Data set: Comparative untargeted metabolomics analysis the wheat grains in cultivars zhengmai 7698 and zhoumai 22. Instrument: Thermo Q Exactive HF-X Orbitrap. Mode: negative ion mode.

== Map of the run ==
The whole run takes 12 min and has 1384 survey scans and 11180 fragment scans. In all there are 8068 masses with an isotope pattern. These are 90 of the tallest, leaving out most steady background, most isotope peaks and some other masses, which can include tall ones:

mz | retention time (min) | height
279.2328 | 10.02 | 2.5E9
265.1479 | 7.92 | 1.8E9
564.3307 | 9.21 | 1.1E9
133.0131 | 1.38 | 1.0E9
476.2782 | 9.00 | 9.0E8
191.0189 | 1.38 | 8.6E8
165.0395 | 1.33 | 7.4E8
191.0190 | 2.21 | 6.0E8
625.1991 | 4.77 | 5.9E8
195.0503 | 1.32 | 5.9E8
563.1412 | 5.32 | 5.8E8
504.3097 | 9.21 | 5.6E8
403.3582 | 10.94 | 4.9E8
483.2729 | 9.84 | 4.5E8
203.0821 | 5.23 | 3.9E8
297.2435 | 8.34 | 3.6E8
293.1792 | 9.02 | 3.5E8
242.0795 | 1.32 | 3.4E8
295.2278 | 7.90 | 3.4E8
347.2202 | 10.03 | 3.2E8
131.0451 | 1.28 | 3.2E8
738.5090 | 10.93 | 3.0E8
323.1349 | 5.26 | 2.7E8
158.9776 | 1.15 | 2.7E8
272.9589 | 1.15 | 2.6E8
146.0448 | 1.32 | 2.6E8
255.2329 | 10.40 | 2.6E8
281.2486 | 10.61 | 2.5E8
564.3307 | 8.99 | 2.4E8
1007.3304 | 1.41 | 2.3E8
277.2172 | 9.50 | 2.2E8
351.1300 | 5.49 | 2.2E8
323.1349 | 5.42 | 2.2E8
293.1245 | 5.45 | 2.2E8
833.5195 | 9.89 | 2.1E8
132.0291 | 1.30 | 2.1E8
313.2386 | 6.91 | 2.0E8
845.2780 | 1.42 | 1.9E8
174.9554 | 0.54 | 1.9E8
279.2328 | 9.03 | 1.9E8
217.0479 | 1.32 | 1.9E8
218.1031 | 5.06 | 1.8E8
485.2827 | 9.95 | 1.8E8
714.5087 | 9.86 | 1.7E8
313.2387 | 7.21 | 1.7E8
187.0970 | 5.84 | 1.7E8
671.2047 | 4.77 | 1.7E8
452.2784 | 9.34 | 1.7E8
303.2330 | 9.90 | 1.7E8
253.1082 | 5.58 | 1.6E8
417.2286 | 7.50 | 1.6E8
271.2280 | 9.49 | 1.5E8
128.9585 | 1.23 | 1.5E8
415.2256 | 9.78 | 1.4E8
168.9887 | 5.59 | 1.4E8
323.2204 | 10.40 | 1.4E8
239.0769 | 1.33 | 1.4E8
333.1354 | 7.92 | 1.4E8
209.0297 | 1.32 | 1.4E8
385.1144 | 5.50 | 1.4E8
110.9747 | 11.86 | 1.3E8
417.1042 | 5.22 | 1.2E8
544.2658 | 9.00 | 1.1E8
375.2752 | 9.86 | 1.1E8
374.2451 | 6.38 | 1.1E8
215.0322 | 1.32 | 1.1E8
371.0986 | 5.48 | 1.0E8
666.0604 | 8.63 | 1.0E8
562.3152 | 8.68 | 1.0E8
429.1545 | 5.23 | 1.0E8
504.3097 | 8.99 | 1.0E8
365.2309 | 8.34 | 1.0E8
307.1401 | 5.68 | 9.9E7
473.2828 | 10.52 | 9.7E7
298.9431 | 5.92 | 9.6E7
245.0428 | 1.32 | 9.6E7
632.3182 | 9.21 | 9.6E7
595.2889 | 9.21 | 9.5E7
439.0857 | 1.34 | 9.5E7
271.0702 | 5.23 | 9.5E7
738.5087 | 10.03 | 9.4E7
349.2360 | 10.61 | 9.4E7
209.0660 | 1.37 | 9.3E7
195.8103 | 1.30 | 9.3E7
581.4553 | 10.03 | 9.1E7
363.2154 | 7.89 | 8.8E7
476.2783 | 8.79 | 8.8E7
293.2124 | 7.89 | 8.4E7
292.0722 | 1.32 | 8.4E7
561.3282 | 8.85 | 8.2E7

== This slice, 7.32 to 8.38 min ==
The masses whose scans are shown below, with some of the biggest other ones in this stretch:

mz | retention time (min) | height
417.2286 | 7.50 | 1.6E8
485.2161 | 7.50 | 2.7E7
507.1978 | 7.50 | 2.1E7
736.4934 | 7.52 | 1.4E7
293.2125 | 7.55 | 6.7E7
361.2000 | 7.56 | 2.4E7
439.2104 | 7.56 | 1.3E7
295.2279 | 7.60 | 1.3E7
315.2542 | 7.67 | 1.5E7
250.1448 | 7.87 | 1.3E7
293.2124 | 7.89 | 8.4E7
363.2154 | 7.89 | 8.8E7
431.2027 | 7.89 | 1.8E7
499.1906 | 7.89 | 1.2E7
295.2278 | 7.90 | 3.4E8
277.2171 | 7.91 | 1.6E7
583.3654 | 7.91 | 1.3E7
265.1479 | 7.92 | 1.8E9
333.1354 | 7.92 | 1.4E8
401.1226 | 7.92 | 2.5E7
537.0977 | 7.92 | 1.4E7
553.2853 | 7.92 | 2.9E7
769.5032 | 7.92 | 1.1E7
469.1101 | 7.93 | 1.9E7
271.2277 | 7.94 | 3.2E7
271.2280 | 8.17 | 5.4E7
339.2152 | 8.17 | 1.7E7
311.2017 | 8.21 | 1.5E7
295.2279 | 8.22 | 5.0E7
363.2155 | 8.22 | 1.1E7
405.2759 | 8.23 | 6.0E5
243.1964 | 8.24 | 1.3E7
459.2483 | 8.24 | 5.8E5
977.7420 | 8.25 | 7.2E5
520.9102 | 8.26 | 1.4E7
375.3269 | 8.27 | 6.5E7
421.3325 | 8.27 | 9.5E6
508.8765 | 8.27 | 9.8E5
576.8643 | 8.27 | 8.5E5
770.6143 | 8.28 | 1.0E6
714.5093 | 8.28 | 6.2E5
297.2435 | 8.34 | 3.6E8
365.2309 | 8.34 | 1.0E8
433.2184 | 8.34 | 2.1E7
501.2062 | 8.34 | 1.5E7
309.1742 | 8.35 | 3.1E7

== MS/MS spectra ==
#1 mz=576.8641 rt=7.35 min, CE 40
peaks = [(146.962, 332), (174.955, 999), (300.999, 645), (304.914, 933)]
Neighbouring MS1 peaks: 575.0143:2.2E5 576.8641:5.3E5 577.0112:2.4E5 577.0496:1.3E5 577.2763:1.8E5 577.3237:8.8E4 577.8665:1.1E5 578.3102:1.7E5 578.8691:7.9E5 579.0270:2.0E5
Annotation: Reads as inorganic or metal-containing ion. Estimated probability 0.80. The spectrum may be mixed.

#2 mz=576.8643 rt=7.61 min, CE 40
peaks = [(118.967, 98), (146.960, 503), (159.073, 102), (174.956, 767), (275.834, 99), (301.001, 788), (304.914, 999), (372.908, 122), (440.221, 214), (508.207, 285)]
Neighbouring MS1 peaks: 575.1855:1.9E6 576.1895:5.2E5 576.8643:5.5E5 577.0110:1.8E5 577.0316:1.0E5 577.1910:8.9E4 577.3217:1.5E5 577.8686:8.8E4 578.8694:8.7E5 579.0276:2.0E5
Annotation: Reads as inorganic or metal-containing ion. Estimated probability 0.80. The spectrum may be mixed.

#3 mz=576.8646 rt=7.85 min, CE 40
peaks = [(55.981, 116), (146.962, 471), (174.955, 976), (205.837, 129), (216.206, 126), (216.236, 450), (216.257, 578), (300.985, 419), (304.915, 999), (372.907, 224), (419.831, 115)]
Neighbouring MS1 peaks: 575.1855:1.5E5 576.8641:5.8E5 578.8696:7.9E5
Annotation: Reads as inorganic or metal-containing ion. Estimated probability 0.80.

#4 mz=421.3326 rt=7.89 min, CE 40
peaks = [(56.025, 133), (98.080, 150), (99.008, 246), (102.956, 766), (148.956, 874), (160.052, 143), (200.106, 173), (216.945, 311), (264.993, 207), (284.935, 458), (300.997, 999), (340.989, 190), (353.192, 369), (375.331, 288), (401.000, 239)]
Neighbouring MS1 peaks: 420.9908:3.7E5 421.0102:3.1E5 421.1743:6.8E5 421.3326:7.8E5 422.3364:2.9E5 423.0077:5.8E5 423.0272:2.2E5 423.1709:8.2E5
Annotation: The ion is C26H45O4-. This ion alone may not settle the call. Much of the strong signal is not assigned to this ion. The spectrum may be mixed.

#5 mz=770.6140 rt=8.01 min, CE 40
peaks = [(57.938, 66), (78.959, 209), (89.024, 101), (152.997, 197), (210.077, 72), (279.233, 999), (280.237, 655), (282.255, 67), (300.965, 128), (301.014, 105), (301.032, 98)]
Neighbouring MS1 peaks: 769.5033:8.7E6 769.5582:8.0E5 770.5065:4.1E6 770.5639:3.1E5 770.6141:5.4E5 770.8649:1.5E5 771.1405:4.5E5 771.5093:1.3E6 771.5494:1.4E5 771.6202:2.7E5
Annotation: Ion formula probably C44H84NO9-. This scan alone may not settle the call. The spectrum may be mixed.

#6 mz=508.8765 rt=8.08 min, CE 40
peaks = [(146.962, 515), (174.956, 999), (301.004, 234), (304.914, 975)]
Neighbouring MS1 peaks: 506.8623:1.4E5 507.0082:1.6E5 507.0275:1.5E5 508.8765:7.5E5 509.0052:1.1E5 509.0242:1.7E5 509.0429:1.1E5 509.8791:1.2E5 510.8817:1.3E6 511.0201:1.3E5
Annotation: Reads as inorganic or metal-containing ion. Estimated probability 0.80.

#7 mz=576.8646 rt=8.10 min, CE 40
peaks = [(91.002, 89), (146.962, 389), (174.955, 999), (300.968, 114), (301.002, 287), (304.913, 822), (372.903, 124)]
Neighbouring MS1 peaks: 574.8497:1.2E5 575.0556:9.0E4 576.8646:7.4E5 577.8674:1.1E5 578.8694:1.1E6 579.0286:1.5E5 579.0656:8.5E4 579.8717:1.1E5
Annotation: Reads as inorganic or metal-containing ion. Estimated probability 0.80.

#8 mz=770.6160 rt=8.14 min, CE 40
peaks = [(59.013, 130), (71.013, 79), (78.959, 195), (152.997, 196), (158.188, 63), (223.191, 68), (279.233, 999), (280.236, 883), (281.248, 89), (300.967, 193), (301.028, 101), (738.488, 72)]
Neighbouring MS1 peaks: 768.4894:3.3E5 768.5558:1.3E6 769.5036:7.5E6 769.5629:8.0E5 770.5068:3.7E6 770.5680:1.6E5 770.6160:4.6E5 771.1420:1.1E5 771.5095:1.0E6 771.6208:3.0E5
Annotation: Ion formula probably C44H84NO9-. This scan alone may not settle the call. Much of the strong signal is not assigned to this ion. The spectrum may be mixed.

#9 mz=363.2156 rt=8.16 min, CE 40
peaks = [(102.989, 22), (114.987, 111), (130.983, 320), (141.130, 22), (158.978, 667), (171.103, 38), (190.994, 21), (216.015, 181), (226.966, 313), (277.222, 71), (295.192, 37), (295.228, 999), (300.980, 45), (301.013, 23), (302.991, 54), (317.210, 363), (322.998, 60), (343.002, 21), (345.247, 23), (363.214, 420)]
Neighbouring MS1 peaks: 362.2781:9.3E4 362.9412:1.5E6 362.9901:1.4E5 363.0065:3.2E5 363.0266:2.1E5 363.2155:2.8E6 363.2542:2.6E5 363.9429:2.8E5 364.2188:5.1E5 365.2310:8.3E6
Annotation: The ion is C19H32NaO5-. This ion alone may not settle the call.

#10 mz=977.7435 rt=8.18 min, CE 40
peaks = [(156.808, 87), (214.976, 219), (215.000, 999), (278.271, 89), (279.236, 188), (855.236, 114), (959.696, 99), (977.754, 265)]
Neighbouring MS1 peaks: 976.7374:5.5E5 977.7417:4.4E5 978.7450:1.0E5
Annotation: Ion formula probably C57H103NO9P-. What was isolated is the M+1 isotope of that ion.

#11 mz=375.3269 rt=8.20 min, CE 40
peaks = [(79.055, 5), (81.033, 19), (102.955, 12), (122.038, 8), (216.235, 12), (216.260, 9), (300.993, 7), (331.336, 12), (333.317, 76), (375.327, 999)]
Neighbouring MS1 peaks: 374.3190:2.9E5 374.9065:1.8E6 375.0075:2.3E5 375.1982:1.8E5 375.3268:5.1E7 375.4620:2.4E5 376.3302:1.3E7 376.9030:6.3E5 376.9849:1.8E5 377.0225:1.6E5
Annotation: Losses from the precursor: CO2 to 331.336.

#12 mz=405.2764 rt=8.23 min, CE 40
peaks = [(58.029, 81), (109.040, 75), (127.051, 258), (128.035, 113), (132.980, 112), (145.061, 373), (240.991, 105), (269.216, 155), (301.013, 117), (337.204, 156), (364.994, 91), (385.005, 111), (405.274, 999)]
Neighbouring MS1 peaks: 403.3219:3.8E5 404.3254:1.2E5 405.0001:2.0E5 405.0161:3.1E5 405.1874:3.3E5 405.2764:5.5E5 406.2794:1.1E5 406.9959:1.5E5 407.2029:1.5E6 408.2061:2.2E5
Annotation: Likely the lipid FA 18:3 amide of glutamine (C23H38N2O4, [M-H]-). Estimated probability 0.74. The spectrum may be mixed.
Peak formulas, by exact mass:
- 58.029 C2H4NO-
- 109.040 C5H5N2O-
- 127.051 C5H7N2O2-
- 128.035 C5H6NO3-
- 145.061 C5H9N2O3-
- 405.274 C23H37N2O4- (precursor)

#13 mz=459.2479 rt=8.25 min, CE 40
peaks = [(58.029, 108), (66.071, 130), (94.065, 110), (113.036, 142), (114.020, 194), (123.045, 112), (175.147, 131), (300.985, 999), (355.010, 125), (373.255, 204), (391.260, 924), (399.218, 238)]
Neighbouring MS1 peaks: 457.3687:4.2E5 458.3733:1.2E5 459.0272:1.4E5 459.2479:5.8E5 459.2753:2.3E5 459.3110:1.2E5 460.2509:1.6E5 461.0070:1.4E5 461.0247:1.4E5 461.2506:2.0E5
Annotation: Ion formula probably C23H36N2NaO6-. This ion alone may not settle the call.

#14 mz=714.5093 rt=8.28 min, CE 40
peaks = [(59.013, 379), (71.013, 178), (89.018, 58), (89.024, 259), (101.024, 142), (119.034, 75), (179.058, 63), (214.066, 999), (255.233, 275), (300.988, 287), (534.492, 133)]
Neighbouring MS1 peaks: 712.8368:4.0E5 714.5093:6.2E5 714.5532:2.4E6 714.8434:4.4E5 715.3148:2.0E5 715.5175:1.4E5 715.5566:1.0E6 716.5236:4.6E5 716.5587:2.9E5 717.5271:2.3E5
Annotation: The ion is C39H73NO8P-. This scan alone may not settle the call. The spectrum may be mixed.

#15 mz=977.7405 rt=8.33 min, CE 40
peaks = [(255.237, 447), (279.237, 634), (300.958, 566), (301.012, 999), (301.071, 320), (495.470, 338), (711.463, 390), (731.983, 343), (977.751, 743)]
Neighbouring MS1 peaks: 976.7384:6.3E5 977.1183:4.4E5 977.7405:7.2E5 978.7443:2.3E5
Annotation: Ion formula probably C57H103NO9P-. What was isolated is the M+1 isotope of that ion.

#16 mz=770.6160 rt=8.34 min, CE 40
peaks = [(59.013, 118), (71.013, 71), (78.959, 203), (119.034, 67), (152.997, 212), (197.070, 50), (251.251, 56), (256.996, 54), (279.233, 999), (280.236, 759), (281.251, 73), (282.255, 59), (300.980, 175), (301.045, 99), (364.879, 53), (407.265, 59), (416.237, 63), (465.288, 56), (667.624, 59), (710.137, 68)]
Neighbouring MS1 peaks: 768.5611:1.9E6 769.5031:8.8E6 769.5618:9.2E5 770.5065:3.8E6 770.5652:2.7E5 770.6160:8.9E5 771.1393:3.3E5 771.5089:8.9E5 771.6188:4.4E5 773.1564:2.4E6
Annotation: Ion formula probably C44H84NO9-. This scan alone may not settle the call. Much of the strong signal is not assigned to this ion. The spectrum may be mixed.

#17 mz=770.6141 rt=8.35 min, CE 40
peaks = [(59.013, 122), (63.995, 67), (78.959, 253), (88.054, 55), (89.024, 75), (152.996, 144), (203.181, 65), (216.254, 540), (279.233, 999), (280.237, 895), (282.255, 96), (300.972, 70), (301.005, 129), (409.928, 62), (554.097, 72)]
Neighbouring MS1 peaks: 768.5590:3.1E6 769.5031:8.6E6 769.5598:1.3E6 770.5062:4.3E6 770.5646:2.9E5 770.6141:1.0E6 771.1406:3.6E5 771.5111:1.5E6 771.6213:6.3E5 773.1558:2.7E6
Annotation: Ion formula probably C44H84NO9-. This scan alone may not settle the call. Much of the strong signal is not assigned to this ion. The spectrum may be mixed.

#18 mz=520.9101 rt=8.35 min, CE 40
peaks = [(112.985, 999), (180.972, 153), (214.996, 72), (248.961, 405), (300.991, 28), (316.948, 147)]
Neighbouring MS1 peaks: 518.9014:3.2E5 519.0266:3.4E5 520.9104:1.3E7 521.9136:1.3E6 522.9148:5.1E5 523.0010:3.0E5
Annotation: Reads as inorganic or metal-containing ion. Estimated probability 0.80.

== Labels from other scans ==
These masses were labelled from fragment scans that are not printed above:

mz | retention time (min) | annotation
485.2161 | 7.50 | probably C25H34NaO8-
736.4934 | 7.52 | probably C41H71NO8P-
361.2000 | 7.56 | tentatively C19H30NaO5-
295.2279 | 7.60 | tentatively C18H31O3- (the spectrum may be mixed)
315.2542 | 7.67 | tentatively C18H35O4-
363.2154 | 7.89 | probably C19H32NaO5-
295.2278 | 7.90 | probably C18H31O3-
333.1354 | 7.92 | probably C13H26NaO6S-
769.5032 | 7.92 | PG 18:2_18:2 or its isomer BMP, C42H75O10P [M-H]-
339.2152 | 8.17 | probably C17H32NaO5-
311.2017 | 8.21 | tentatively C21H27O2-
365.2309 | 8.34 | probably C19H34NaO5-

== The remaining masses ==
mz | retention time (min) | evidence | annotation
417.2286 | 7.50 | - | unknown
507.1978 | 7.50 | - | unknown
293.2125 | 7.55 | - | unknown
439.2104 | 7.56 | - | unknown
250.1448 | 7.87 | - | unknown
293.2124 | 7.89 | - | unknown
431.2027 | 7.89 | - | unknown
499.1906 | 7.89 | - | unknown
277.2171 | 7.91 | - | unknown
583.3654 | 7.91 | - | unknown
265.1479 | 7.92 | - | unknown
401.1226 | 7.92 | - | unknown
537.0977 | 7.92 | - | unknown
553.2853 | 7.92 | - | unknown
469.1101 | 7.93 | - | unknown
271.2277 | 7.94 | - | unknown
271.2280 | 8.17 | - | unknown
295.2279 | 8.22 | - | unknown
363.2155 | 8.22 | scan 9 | probably C19H32NaO5-
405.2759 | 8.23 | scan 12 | likely FA 18:3 amide of glutamine, C23H38N2O4 [M-H]- (the spectrum may be mixed)
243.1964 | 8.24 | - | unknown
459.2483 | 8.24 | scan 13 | tentatively C23H36N2NaO6-
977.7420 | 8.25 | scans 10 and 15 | perhaps an isotope peak of C57H103NO9P-
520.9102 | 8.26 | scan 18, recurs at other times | probably an inorganic or metal-containing ion (perhaps background, or a peak's tail)
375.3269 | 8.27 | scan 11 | unknown
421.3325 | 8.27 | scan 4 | probably C26H45O4- (the spectrum may be mixed)
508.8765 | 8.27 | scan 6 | probably an inorganic or metal-containing ion
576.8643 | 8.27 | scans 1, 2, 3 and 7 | probably an inorganic or metal-containing ion
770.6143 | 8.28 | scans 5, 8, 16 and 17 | tentatively C44H84NO9- (the spectrum may be mixed)
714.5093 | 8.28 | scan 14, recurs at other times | probably C39H73NO8P- (the spectrum may be mixed) (perhaps background, or a peak's tail)
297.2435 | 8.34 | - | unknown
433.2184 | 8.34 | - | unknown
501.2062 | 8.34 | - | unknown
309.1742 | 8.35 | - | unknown